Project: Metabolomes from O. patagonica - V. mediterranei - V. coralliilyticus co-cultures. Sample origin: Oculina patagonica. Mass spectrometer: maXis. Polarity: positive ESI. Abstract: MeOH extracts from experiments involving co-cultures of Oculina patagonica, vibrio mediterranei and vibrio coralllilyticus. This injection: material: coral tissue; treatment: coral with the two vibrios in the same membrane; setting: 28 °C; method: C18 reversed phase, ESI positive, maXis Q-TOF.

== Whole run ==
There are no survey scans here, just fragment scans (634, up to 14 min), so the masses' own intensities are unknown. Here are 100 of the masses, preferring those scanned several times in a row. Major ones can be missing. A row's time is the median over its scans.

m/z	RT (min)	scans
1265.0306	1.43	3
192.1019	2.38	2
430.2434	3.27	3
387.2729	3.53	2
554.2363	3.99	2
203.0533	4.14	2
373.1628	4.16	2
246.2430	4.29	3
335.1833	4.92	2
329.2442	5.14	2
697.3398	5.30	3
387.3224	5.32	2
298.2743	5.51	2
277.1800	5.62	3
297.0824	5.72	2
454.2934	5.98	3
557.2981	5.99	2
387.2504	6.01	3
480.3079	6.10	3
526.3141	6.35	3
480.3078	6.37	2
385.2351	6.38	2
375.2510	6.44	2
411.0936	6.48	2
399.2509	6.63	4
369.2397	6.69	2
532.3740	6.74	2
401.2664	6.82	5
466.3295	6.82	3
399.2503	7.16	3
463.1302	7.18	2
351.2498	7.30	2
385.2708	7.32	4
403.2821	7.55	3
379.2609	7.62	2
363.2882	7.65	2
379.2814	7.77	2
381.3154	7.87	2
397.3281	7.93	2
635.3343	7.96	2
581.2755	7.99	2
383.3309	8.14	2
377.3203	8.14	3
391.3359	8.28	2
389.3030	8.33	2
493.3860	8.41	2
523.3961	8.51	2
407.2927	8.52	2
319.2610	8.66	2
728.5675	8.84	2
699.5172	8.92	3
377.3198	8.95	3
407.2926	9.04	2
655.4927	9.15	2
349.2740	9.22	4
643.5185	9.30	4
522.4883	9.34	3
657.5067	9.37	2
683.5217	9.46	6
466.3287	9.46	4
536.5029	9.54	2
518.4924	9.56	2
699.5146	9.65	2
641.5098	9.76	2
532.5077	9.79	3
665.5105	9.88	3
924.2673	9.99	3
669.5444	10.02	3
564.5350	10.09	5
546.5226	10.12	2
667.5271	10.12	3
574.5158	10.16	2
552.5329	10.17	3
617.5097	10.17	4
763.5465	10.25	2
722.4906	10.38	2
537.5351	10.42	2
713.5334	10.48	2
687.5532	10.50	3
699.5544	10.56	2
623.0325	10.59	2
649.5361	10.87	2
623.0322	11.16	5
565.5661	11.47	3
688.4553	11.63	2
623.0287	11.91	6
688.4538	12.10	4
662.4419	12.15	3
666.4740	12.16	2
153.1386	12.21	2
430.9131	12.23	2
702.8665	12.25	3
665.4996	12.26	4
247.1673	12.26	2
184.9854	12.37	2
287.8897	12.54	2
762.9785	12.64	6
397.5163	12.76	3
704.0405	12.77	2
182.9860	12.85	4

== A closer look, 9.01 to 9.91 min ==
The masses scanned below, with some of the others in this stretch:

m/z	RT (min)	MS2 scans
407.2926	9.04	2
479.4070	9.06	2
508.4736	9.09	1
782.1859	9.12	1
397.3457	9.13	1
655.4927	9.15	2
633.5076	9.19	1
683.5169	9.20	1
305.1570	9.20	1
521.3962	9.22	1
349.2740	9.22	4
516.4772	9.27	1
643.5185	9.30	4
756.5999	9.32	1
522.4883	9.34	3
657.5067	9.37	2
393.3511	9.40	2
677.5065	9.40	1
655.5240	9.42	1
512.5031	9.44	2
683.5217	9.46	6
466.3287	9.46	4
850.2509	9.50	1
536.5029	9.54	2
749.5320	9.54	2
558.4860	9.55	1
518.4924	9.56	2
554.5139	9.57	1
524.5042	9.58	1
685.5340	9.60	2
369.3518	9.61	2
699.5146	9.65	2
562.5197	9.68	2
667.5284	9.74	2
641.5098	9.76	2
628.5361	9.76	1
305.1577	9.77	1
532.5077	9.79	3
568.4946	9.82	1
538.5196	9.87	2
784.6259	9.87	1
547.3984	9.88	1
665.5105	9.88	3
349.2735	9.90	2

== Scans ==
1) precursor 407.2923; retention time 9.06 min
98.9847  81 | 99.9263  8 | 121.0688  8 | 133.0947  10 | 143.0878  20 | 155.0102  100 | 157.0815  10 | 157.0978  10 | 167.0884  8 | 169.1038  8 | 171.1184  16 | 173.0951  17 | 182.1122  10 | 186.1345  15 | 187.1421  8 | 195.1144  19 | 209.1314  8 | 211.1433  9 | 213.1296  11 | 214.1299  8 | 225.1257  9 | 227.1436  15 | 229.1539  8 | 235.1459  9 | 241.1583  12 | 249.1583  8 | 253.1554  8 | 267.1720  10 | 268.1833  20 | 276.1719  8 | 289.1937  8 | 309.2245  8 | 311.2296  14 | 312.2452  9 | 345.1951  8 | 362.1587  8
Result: Peaks explained: 195.1144 C8H20O3P+, 155.0102 C3H8O5P+, 98.9847 H4O4P+. Best ion formula, uncertain: C21H44O5P+.

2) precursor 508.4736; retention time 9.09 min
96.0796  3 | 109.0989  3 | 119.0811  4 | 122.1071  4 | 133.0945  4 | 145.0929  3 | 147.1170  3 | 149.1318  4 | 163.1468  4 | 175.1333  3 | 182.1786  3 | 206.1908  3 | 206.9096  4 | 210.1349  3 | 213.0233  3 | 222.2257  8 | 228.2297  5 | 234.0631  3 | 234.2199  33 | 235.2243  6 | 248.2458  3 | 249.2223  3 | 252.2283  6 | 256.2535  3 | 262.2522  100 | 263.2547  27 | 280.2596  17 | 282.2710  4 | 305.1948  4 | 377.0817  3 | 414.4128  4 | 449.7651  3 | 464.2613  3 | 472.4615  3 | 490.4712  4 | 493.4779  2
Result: Likely the lipid Cer 32:2;O2 (C32H61NO3, [M+H]+).

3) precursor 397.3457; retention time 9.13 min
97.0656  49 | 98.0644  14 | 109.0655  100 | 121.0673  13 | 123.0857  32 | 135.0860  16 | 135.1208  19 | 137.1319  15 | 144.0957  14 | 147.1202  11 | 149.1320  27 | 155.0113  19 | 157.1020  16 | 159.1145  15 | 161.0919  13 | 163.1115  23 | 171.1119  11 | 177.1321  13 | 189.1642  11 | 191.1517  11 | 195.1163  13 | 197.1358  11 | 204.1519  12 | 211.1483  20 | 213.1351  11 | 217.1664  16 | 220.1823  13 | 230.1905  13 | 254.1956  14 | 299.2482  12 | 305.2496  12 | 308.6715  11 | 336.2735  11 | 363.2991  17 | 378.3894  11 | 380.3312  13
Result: Best ion formula, uncertain: C28H45O+. Some main peaks are unassigned, so the spectrum may be mixed.

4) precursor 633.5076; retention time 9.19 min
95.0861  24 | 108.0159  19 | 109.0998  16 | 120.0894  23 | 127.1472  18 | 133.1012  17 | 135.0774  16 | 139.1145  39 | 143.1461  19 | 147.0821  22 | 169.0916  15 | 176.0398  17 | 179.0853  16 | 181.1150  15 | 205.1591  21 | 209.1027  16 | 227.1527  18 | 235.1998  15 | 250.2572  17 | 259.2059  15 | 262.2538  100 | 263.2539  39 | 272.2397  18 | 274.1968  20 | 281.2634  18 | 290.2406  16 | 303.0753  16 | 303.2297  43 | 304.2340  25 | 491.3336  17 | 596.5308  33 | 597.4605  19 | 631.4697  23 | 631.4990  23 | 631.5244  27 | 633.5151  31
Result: Small ions: 133.1012 C10H13+, 127.1472 C9H19+, 95.0861 C7H11+.

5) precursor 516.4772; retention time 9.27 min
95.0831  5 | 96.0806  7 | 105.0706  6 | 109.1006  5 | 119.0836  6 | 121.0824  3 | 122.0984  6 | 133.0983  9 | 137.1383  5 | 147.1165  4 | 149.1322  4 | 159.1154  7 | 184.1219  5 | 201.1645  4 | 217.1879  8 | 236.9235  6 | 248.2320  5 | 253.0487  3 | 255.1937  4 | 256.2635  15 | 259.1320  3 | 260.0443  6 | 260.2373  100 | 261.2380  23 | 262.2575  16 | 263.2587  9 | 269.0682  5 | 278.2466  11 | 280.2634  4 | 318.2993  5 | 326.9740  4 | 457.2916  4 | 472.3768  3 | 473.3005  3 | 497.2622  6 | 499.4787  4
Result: Composition C34H62NO2+; not identified further. Likely class: Fatty Acyls.

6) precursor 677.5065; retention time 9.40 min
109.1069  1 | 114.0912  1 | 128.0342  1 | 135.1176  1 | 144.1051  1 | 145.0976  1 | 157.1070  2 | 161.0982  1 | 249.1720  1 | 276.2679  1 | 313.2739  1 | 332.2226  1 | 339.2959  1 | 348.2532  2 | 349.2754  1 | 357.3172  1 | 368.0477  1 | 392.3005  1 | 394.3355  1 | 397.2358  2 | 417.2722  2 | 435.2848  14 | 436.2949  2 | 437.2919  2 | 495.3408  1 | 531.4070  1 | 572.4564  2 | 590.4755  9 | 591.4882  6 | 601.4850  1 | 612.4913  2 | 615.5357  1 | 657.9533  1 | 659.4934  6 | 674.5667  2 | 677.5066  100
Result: Precursor loses H2O to 659.4934. Best ion formula, uncertain: C37H70N2NaO7+.
Candidates for C37H70N2O7 [M+Na]+, with the chance of each: CC(C)CCCCCCCCCCCC(=O)OC(CCCCCCCCCCCC(C)C)CC(=O)NCC(=O)NC(CO)C(=O)O (44%) | other (56%)

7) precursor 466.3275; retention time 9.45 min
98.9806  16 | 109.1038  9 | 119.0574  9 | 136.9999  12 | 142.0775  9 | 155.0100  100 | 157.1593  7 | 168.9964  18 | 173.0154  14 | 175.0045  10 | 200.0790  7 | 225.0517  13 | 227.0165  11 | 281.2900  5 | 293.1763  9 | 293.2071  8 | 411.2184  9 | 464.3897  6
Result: Peaks explained: 225.0517 C7H14O6P+, 155.0100 C3H8O5P+. Best ion formula, uncertain: C23H49NO6P+.

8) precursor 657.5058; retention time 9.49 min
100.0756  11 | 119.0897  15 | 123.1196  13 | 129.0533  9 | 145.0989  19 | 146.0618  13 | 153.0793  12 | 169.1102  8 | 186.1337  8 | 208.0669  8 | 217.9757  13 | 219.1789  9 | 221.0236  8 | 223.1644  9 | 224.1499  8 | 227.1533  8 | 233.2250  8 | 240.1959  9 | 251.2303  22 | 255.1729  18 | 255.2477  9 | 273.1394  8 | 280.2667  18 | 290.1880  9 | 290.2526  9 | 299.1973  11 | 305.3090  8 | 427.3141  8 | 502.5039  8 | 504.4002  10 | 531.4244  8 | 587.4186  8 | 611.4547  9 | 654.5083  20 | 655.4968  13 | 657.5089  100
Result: Best ion formula, uncertain: C39H70NaO6+. The call may need more than this one scan.

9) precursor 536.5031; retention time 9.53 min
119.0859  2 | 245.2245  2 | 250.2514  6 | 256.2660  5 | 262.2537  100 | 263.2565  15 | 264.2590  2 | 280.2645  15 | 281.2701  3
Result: Tentatively the lipid Cer 34:2;O2 (C34H65NO3, [M+H]+).

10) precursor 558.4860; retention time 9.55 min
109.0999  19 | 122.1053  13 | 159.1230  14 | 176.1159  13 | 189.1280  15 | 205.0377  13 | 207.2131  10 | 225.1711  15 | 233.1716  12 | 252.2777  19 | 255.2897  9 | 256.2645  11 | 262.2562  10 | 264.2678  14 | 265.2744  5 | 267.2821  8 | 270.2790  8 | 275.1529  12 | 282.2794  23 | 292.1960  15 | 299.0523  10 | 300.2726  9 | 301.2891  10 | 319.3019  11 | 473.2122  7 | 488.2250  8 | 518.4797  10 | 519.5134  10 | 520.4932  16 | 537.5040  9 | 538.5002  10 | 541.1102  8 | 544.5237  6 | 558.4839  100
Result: Appears at about the same time as scan 9, and together they fit one molecule, C34H65NO3, as [M+H]+ there and [M+Na]+ here. That would make the ion C34H65NNaO3+.

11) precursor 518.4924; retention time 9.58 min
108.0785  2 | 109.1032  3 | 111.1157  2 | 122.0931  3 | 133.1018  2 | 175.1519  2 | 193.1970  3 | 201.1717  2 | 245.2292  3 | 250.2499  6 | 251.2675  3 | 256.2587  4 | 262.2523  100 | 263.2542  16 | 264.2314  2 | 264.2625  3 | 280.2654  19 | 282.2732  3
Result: Appears at about the same time as scan 9, and together they fit one molecule, C34H65NO3, as [M+H]+ there and [M+H-H2O]+ here. The ion is then C34H64NO2+.

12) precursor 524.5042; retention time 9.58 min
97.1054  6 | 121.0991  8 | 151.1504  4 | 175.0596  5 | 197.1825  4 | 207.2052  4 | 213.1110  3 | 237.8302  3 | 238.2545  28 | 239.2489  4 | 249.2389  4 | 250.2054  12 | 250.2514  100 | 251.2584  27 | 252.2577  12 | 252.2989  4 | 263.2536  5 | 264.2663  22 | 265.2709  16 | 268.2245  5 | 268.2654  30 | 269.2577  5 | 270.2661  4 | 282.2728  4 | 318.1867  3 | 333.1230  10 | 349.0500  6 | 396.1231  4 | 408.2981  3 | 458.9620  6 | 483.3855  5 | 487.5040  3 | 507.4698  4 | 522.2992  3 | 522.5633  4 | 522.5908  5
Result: Tentative formulas, best first: C33H66NO3+, score 0.21.

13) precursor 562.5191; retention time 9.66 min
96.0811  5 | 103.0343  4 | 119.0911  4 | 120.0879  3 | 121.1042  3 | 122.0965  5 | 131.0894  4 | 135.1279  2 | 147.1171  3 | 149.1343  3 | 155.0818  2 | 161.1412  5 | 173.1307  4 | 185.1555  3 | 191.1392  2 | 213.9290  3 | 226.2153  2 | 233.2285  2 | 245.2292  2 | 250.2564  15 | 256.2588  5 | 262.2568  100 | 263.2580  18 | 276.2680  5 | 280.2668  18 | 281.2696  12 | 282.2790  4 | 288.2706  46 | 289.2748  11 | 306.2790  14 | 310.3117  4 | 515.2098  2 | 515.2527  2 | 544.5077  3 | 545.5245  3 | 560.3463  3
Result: Assigned ions: 306.2790 C20H36NO+, 288.2706 C20H34N+, 282.2790 C18H36NO+, 276.2680 C19H34N+, 122.0965 C8H12N+, 96.0811 C6H10N+. Composition C36H68NO3+; not identified further. Some main peaks are unassigned, so the spectrum may be mixed.

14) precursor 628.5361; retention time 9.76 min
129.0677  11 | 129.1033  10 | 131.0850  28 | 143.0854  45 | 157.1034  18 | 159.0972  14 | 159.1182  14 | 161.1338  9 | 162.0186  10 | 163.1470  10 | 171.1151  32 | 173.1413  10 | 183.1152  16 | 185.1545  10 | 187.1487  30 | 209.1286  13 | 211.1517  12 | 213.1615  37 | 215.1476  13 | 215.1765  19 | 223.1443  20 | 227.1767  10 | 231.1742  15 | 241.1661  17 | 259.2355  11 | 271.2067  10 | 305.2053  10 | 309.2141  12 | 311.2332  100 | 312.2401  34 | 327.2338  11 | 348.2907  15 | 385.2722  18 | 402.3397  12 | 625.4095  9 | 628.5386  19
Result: Small ions: 161.1338 C12H17+, 159.1182 C12H15+, 143.0854 C11H11+, 129.1033 C6H13N2O+.

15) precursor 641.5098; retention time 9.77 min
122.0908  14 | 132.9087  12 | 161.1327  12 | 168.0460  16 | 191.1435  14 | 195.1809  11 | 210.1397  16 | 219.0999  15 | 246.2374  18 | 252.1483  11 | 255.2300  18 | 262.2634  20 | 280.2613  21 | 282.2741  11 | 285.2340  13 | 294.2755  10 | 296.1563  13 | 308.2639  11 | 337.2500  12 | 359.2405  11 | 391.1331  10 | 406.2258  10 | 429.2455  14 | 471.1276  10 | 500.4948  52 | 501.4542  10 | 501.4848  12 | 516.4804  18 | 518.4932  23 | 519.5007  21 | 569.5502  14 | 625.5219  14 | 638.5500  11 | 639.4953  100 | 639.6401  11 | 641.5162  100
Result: Precursor loses C2H8NO4P to 500.4948. Small ions: 161.1327 C12H17+.

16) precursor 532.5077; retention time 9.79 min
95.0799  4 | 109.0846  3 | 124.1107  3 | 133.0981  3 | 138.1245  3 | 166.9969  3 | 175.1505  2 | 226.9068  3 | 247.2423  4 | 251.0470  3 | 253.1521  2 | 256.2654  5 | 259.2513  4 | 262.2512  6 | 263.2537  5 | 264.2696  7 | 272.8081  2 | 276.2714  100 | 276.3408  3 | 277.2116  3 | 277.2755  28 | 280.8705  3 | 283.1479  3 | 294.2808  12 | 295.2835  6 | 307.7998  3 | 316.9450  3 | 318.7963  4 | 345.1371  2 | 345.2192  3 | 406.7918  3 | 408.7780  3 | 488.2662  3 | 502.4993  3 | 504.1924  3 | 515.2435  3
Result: Best ion formula, uncertain: C35H66NO2+. A better scan would help confirm this. Some main peaks are unassigned, so the spectrum may be mixed.

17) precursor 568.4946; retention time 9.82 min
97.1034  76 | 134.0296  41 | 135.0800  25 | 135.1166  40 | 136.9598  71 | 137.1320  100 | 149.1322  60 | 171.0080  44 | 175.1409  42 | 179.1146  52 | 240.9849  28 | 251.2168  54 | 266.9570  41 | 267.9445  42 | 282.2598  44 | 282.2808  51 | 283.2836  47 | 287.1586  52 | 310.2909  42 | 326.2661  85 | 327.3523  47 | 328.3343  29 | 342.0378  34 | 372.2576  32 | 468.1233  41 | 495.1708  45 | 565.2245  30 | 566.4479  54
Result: Peaks explained: 149.1322 C11H17+, 137.1320 C10H17+. Best ion formula, uncertain: C34H66NO5+. Some main peaks are unassigned, so the spectrum may be mixed.

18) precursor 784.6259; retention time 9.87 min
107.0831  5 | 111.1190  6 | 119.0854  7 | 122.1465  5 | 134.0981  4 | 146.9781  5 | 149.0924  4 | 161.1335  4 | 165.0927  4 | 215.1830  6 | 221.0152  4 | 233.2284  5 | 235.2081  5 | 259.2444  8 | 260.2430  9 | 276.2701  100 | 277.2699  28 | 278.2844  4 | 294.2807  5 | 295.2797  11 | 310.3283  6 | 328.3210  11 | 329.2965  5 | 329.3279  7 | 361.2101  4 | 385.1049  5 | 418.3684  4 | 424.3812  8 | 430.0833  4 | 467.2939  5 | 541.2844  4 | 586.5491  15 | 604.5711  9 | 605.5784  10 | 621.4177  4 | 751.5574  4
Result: Best ion formula, uncertain: C45H86NO9+.

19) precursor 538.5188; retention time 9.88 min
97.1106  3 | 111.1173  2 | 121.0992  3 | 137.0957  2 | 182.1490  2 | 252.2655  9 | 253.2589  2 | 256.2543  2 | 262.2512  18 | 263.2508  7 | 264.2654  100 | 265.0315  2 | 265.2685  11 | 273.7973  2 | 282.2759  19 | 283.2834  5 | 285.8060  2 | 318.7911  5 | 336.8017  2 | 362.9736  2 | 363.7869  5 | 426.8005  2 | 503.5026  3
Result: Composition C34H68NO3+; not identified further. A better scan would help confirm this. Some main peaks are unassigned, so the spectrum may be mixed.

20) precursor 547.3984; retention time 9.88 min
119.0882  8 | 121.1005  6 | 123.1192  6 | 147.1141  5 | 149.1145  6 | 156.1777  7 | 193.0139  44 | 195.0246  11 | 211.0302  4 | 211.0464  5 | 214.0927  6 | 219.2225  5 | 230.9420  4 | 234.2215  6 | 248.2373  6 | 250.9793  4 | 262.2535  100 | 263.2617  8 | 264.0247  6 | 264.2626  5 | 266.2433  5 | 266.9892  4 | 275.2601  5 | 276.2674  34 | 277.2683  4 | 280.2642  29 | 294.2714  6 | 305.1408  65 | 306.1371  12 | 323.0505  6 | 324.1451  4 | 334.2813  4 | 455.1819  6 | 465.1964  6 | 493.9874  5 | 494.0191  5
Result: Likely the lipid HexCer 22:2;O2 (C28H51NO8, [M+NH4]+).

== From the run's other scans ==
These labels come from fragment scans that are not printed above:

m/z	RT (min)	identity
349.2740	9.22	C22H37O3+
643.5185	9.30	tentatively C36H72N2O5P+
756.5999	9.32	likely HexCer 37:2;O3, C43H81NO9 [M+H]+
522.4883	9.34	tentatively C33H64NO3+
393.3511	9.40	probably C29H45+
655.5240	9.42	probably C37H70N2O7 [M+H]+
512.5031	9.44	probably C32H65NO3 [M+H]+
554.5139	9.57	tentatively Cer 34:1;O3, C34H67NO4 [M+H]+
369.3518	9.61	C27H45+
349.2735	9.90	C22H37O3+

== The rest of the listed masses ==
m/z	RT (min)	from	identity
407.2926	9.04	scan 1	tentatively C21H44O5P+
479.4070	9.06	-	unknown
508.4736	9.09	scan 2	likely Cer 32:2;O2, C32H61NO3 [M+H]+
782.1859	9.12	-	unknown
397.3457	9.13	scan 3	tentatively C28H45O+ (the spectrum may be mixed)
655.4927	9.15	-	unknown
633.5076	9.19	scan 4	unknown
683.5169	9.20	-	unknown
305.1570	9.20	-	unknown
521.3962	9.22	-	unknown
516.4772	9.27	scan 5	C34H62NO2+
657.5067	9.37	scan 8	tentatively C39H70NaO6+
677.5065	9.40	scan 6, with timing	probably [M+Na]+ of the molecule that gives 655.5240 (C37H70N2O7)
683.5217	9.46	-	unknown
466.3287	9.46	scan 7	tentatively C23H49NO6P+
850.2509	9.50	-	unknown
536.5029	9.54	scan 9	tentatively Cer 34:2;O2, C34H65NO3 [M+H]+
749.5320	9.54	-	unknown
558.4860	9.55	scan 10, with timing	probably [M+Na]+ of the molecule that gives 536.5029 (tentatively Cer 34:2;O2)
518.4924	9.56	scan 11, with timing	probably [M+H-H2O]+ of the molecule that gives 536.5029 (tentatively Cer 34:2;O2)
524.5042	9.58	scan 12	unknown
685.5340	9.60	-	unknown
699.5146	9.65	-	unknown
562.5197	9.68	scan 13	probably C36H68NO3+ (the spectrum may be mixed)
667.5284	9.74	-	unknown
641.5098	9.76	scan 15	unknown
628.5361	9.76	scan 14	unknown
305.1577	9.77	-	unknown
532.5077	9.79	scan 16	tentatively C35H66NO2+ (the spectrum may be mixed)
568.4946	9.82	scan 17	tentatively C34H66NO5+ (the spectrum may be mixed)
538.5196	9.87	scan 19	probably C34H68NO3+ (the spectrum may be mixed)
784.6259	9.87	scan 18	tentatively C45H86NO9+
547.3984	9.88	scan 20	likely HexCer 22:2;O2, C28H51NO8 [M+NH4]+
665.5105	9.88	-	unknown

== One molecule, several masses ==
- At 9.42 min, 2 masses probably come from one molecule, C37H70N2O7: 655.5240 [M+H]+ and 677.5065 [M+Na]+.
- At 9.54 min, 3 masses probably come from one molecule, tentatively Cer 34:2;O2 (C34H65NO3): 536.5029 [M+H]+, 558.4860 [M+Na]+ and 518.4924 [M+H-H2O]+.